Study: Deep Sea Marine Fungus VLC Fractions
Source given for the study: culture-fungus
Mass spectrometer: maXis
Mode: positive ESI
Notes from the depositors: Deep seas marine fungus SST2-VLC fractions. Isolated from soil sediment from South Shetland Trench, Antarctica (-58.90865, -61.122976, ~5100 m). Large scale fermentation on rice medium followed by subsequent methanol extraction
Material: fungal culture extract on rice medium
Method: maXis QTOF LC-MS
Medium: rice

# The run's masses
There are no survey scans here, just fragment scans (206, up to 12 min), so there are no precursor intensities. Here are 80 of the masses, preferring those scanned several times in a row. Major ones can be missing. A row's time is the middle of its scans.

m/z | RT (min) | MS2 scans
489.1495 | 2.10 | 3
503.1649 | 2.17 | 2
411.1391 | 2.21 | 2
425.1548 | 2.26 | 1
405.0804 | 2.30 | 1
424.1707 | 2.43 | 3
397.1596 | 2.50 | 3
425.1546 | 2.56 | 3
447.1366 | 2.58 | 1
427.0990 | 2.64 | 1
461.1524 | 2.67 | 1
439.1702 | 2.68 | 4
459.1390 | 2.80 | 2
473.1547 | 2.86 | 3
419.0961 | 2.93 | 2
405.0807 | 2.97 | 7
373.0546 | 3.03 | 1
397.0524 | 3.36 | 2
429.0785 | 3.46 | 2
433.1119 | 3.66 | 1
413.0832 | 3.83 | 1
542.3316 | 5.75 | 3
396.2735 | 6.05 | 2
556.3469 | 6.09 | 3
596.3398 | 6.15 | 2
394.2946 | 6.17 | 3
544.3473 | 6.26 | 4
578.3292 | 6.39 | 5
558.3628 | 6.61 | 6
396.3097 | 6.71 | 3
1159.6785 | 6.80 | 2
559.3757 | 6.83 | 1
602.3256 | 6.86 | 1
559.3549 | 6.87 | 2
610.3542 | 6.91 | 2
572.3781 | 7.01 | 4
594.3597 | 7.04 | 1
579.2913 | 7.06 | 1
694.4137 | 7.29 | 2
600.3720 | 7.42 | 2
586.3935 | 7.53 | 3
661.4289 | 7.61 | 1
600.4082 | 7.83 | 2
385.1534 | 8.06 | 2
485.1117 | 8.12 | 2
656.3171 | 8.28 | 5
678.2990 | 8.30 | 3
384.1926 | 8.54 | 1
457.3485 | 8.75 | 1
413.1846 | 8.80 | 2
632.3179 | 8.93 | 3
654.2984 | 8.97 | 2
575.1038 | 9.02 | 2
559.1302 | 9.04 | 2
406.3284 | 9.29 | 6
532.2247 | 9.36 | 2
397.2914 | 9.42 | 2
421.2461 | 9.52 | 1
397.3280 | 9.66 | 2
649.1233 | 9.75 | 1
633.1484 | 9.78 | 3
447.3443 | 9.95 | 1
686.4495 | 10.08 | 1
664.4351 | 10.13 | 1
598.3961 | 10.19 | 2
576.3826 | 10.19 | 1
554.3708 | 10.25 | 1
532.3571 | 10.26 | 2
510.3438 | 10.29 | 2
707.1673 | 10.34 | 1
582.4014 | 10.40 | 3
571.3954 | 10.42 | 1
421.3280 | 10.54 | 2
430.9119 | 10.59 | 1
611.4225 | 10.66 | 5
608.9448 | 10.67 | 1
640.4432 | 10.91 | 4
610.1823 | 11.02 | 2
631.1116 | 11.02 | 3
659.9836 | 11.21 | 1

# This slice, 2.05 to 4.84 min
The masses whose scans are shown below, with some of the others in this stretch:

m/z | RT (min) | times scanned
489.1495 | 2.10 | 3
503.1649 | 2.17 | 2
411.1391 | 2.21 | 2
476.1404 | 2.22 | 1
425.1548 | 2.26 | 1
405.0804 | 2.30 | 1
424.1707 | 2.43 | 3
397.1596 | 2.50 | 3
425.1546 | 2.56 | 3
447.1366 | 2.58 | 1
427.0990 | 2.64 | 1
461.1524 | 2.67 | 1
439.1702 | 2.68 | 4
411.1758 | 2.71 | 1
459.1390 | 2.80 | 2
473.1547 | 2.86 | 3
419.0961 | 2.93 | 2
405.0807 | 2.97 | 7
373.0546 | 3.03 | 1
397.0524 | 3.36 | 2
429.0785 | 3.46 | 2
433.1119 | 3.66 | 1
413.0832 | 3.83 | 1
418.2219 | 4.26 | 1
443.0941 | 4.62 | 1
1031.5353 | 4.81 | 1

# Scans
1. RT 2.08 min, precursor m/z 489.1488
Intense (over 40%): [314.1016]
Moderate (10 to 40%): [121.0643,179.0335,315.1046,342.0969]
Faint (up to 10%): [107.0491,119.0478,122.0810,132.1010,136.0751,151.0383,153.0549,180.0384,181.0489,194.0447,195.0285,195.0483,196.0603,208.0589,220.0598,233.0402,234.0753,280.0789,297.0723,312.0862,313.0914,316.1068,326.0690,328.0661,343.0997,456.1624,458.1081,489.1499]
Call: Likely formula C23H24N2O10 ([M+H]+, ion C23H25N2O10+). Confidence 0.74.
Annotated peaks:
- 489.1499 C23H25N2O10+ (precursor)
- 458.1081 C22H20NO10+
- 342.0969 C18H16NO6+
- 314.1016 C17H16NO5+
- 196.0603 C9H10NO4+
- 194.0447 C9H8NO4+
- 179.0335 C9H7O4+
- 121.0643 C8H9O+
- 107.0491 C7H7O+

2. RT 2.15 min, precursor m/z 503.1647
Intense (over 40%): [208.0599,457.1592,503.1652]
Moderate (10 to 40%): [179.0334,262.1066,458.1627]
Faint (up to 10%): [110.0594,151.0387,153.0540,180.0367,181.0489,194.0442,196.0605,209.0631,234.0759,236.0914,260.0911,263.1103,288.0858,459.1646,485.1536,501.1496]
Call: Mass differences fit CH2O2 to 457.1592. Small ions: 153.0540 C8H9O3+. No formula scored well. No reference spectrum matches.

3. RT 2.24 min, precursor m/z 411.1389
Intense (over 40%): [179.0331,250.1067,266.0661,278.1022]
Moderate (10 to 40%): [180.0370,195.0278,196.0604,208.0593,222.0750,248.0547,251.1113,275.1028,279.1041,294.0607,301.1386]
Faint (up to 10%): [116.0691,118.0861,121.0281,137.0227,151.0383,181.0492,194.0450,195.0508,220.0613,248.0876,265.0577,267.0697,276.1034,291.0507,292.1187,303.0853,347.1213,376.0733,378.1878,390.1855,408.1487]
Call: Likely formula C18H22N2O9 ([M+H]+, ion C18H23N2O9+). Confidence 0.85.
Annotated peaks:
- 303.0853 C16H15O6+
- 294.0607 C13H12NO7+
- 278.1022 C14H16NO5+
- 250.1067 C13H16NO4+
- 248.0547 C12H10NO5+
- 222.0750 C11H12NO4+
- 208.0593 C10H10NO4+
- 196.0604 C9H10NO4+
- 195.0278 C9H7O5+
- 194.0450 C9H8NO4+
- 181.0492 C9H9O4+
- 179.0331 C9H7O4+
- 151.0383 C8H7O3+
- 137.0227 C7H5O3+
- 118.0861 C5H12NO2+

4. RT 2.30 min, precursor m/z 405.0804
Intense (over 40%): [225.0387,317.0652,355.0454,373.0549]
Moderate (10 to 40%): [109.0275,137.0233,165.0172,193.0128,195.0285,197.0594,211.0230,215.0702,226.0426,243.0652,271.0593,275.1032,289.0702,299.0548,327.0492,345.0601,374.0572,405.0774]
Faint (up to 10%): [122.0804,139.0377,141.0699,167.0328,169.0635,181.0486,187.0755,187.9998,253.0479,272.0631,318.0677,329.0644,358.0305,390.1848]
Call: Likely formula C19H16O10 ([M+H]+, ion C19H17O10+). Confidence 0.86.
Annotated peaks:
- 405.0774 C19H17O10+ (precursor)
- 373.0549 C18H13O9+
- 345.0601 C17H13O8+
- 329.0644 C17H13O7+
- 327.0492 C17H11O7+
- 317.0652 C16H13O7+
- 299.0548 C16H11O6+
- 289.0702 C15H13O6+
- 271.0593 C15H11O5+
- 253.0479 C15H9O4+
- 243.0652 C14H11O4+
- 225.0387 C10H9O6+
- 215.0702 C13H11O3+
- 211.0230 C9H7O6+
- 197.0594 C13H9O2+
- 195.0285 C9H7O5+
- 193.0128 C9H5O5+
- 187.0755 C12H11O2+
- 181.0486 C9H9O4+
- 169.0635 C12H9O+
- 167.0328 C8H7O4+
- 165.0172 C8H5O4+
- 141.0699 C11H9+
- 139.0377 C7H7O3+
- 137.0233 C7H5O3+
- 109.0275 C6H5O2+

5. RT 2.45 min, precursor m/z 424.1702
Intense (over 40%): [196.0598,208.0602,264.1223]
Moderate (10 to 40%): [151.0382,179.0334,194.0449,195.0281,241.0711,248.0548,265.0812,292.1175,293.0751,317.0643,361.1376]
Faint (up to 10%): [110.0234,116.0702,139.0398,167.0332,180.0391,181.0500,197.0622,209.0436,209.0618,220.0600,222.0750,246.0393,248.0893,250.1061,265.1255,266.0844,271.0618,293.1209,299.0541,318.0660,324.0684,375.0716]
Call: Ranked ion formulas (unconfirmed): C19H26N3O8+, score 0.55. If right, neutral C19H25N3O8, [M+H]+. Under C19H26N3O8+: fragment formulas: 361.1376 C18H21N2O6+, 317.0643 C16H13O7+, 299.0541 C16H11O6+, 293.0751 C13H13N2O6+, 292.1175 C15H18NO5+, 265.0812 C12H13N2O5+, 264.1223 C14H18NO4+, 250.1061 C13H16NO4+, 248.0548 C12H10NO5+, 246.0393 C12H8NO5+, 222.0750 C11H12NO4+, 220.0600 C11H10NO4+, 209.0436 C10H9O5+, 208.0602 C10H10NO4+, 196.0598 C9H10NO4+, 195.0281 C9H7O5+, 194.0449 C9H8NO4+, 179.0334 C9H7O4+, 167.0332 C8H7O4+, 151.0382 C8H7O3+, 116.0702 C5H10NO2+, 110.0234 C5H4NO2+. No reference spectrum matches.

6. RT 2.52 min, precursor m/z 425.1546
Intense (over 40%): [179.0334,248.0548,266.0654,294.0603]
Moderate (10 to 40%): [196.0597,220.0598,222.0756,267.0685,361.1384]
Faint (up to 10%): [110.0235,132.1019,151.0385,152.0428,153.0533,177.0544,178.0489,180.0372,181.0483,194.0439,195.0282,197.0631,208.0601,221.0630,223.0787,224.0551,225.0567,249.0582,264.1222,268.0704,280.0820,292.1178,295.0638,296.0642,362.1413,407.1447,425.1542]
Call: Likely formula C19H24N2O9 ([M+H]+, ion C19H25N2O9+). Confidence 0.82.
Annotated peaks:
- 425.1542 C19H25N2O9+ (precursor)
- 361.1384 C18H21N2O6+
- 294.0603 C13H12NO7+
- 266.0654 C12H12NO6+
- 248.0548 C12H10NO5+
- 224.0551 C10H10NO5+
- 222.0756 C11H12NO4+
- 220.0598 C11H10NO4+
- 196.0597 C9H10NO4+
- 179.0334 C9H7O4+
- 151.0385 C8H7O3+
- 132.1019 C6H14NO2+

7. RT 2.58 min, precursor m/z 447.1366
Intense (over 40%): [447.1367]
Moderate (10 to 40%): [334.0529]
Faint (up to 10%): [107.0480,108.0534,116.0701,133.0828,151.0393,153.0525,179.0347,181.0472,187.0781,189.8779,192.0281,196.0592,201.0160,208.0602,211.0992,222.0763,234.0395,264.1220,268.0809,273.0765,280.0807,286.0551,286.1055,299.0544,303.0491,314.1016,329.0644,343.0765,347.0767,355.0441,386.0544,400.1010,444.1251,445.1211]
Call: Comes out with scan 6, and together they fit one molecule, C19H24N2O9, as [M+H]+ there and [M+Na]+ here. That would make the ion C19H24N2NaO9+.
Annotated peaks:
- 447.1367 C19H24N2NaO9+ (precursor)
- 334.0529 C13H13NNaO8+
- 329.0644 C17H13O7+
- 314.1016 C17H16NO5+
- 303.0491 C15H11O7+
- 299.0544 C16H11O6+
- 286.1055 C16H16NO4+
- 286.0551 C11H12NO8+
- 280.0807 C13H14NO6+
- 273.0765 C18H11NO2+•
- 268.0809 C12H14NO6+
- 264.1220 C14H18NO4+
- 234.0395 C11H8NO5+
- 222.0763 C11H12NO4+
- 211.0992 C14H13NO+•
- 208.0602 C10H10NO4+
- 201.0160 C9H6NaO4+
- 196.0592 C9H10NO4+
- 192.0281 C9H6NO4+
- 181.0472 C7H10NaO4+
- 153.0525 C6H10NaO3+
- 151.0393 C8H7O3+
- 116.0701 C5H10NO2+
- 107.0480 C7H7O+

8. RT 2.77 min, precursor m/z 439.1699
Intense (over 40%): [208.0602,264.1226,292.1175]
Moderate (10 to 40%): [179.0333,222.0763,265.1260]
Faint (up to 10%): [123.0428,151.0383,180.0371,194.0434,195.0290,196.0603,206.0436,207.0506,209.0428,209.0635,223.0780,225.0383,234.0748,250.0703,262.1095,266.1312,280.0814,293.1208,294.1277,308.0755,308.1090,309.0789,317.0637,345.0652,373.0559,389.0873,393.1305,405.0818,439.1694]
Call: Likely formula C20H26N2O9 ([M+H]+, ion C20H27N2O9+). Confidence 0.73.
Annotated peaks:
- 439.1694 C20H27N2O9+ (precursor)
- 308.0755 C14H14NO7+
- 292.1175 C15H18NO5+
- 280.0814 C13H14NO6+
- 264.1226 C14H18NO4+
- 234.0748 C12H12NO4+
- 208.0602 C10H10NO4+
- 196.0603 C9H10NO4+
- 179.0333 C9H7O4+

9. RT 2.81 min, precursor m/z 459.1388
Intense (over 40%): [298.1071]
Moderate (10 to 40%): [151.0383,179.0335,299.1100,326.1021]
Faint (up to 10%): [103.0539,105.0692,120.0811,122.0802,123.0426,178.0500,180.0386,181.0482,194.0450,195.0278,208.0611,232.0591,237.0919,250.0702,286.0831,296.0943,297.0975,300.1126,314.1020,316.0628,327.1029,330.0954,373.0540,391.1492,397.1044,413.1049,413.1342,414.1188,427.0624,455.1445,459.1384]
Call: Likely formula C22H22N2O9 ([M+H]+, ion C22H23N2O9+). Confidence 0.85. Class: Carboxylic acids and derivatives.
Chance of each structure for C22H22N2O9 [M+H]+:
- 15% Cc1c(O)c(O)c(O)c2c1C(=O)N(C(Cc1ccccc1)C(=O)NC(CC(=O)O)C(=O)O)C2 (in silico)
- 85% other
Annotated peaks:
- 459.1384 C22H23N2O9+ (precursor)
- 326.1021 C18H16NO5+
- 314.1020 C17H16NO5+
- 298.1071 C17H16NO4+
- 179.0335 C9H7O4+
- 151.0383 C8H7O3+
- 120.0811 C8H10N+
- 105.0692 C8H9+

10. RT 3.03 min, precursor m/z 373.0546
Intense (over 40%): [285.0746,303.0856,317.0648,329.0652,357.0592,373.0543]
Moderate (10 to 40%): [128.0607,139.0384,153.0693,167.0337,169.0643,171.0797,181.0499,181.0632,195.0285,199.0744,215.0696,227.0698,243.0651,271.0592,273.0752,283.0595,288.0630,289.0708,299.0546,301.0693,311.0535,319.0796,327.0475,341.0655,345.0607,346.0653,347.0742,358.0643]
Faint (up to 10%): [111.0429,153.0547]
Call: Ion formula probably C18H13O9+. Confidence 0.82.
Annotated peaks:
- 373.0543 C18H13O9+ (precursor)
- 329.0652 C17H13O7+
- 317.0648 C16H13O7+
- 311.0535 C17H11O6+
- 301.0693 C16H13O6+
- 299.0546 C16H11O6+
- 285.0746 C16H13O5+
- 283.0595 C16H11O5+
- 273.0752 C15H13O5+
- 271.0592 C15H11O5+
- 243.0651 C14H11O4+
- 227.0698 C14H11O3+
- 195.0285 C9H7O5+
- 181.0632 C13H9O+
- 169.0643 C12H9O+
- 167.0337 C8H7O4+
- 153.0693 C12H9+
- 139.0384 C7H7O3+
- 128.0607 C10H8+•
- 111.0429 C6H7O2+

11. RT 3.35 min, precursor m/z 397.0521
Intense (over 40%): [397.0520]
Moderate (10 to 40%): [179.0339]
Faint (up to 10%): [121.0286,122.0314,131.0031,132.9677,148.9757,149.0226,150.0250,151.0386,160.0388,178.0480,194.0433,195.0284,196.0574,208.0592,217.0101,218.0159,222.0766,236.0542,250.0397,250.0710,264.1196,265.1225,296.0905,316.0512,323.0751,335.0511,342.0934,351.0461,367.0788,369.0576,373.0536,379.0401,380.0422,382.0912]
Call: Mass differences fit CO to 369.0576, CH2O2 to 351.0461. No formula scored well. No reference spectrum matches.

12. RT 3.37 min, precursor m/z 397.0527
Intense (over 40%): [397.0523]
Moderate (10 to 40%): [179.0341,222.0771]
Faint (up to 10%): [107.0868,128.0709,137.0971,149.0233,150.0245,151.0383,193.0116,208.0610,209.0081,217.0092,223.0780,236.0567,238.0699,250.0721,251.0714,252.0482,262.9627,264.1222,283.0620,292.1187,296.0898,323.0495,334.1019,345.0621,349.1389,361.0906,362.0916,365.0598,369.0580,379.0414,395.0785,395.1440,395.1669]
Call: Mass differences fit H2O to 379.0414, CO to 369.0580. No formula scored well. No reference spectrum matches.

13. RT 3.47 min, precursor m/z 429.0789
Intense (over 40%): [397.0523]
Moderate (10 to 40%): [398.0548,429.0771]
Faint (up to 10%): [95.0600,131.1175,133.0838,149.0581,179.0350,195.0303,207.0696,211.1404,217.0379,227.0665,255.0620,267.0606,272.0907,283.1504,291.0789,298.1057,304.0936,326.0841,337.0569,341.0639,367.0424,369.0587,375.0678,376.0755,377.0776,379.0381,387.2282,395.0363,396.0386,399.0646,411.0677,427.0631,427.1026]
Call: Likely formula C19H18O10 ([M+Na]+, ion C19H18NaO10+). Confidence 0.88.
Chance of each structure for C19H18O10 [M+Na]+:
- 10% Aspermicrone A, COC1OC2(OCc3c(C)c(O)c(O)c(O)c32)C(=O)c2c(O)c(O)c(O)c(C)c21
- 90% other
Annotated peaks:
- 429.0771 C19H18NaO10+ (precursor)
- 397.0523 C18H14NaO9+
- 369.0587 C19H13O8+

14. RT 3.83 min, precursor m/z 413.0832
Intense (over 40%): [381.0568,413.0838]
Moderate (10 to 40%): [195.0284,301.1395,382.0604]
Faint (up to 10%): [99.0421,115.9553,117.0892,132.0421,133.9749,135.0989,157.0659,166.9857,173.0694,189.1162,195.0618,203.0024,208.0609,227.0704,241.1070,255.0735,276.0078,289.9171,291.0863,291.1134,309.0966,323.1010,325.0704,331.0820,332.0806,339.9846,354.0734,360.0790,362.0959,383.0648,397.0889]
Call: Ion formula probably C19H18NaO9+. Confidence 0.81.
Annotated peaks:
- 413.0838 C19H18NaO9+ (precursor)
- 381.0568 C18H14NaO8+
- 325.0704 C18H13O6+
- 309.0966 C15H17O7+
- 291.0863 C15H15O6+
- 227.0704 C14H11O3+
- 195.0618 C8H12NaO4+
- 195.0284 C9H7O5+
- 99.0421 C3H8NaO2+

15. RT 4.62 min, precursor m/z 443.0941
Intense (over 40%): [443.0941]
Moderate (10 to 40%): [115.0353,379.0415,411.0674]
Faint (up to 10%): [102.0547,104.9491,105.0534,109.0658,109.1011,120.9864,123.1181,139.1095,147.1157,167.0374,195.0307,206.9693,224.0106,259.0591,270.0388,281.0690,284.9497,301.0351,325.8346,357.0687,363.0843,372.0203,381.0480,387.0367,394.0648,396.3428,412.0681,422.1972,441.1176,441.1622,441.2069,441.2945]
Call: Ion formula probably C20H20NaO10+. This scan alone may not settle the call. Confidence 0.81.
Annotated peaks:
- 443.0941 C20H20NaO10+ (precursor)
- 411.0674 C19H16NaO9+
- 259.0591 C14H11O5+
- 147.1157 C11H15+
- 115.0353 C3H8NaO3+
- 109.1011 C8H13+
- 105.0534 C4H9O3+

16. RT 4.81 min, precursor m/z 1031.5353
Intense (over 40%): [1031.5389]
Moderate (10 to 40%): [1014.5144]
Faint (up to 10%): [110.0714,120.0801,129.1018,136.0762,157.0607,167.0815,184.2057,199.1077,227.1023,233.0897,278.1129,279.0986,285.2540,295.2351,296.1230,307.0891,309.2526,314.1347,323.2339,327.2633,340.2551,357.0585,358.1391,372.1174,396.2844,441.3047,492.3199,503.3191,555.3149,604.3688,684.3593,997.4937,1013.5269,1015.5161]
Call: Likely formula C48H74N10O15 ([M+H]+, ion C48H75N10O15+). Confidence 0.92.
Annotated peaks:
- 1031.5389 C48H75N10O15+ (precursor)
- 1013.5269 C48H73N10O14+
- 997.4937 C47H69N10O14+
- 492.3199 C30H42N3O3+
- 372.1174 C18H18N3O6+
- 327.2633 C18H35N2O3+
- 323.2339 C21H29N3+•
- 314.1347 C14H16N7O2+
- 309.2526 C18H33N2O2+
- 307.0891 C10H11N8O4+
- 296.1230 C13H18N3O5+
- 295.2351 C13H27N8+
- 279.0986 C14H11N6O+
- 233.0897 C10H11N5O2+•
- 199.1077 C9H15N2O3+
- 184.2057 C12H26N+
- 167.0815 C8H11N2O2+
- 157.0607 C6H9N2O3+
- 129.1018 C6H13N2O+
- 120.0801 C8H10N+
- 110.0714 C5H8N3+

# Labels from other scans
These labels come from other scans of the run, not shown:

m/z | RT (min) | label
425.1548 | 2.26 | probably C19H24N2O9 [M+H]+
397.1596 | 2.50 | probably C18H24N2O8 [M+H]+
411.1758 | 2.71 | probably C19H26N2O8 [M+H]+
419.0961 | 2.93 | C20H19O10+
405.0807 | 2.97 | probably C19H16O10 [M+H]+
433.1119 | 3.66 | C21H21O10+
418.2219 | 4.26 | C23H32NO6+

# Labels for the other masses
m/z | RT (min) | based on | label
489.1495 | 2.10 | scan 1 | probably C23H24N2O10 [M+H]+
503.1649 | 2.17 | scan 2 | unlabelled
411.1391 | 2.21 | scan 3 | probably C18H22N2O9 [M+H]+
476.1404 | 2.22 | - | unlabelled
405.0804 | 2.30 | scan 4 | probably C19H16O10 [M+H]+
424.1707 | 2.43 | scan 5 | unlabelled
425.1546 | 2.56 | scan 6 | probably C19H24N2O9 [M+H]+
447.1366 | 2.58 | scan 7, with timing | probably [M+Na]+ of the molecule that gives 425.1546 (C19H24N2O9)
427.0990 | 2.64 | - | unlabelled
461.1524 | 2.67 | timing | probably [M+Na]+ of the molecule that gives 439.1702 (C20H26N2O9)
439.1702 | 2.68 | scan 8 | probably C20H26N2O9 [M+H]+
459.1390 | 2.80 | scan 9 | probably C22H22N2O9 [M+H]+
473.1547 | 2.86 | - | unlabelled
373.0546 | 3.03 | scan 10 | tentatively C18H13O9+
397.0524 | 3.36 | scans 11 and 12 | unlabelled
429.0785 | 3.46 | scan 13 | probably C19H18O10 [M+Na]+
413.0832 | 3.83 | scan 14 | tentatively C19H18NaO9+
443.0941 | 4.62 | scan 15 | tentatively C20H20NaO10+
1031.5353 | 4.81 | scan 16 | probably C48H74N10O15 [M+H]+

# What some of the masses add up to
- At 2.56 min, 2 masses probably come from one molecule, C19H24N2O9: 425.1546 [M+H]+ and 447.1366 [M+Na]+.
- At 2.68 min, 2 masses probably come from one molecule, C20H26N2O9: 439.1702 [M+H]+ and 461.1524 [M+Na]+.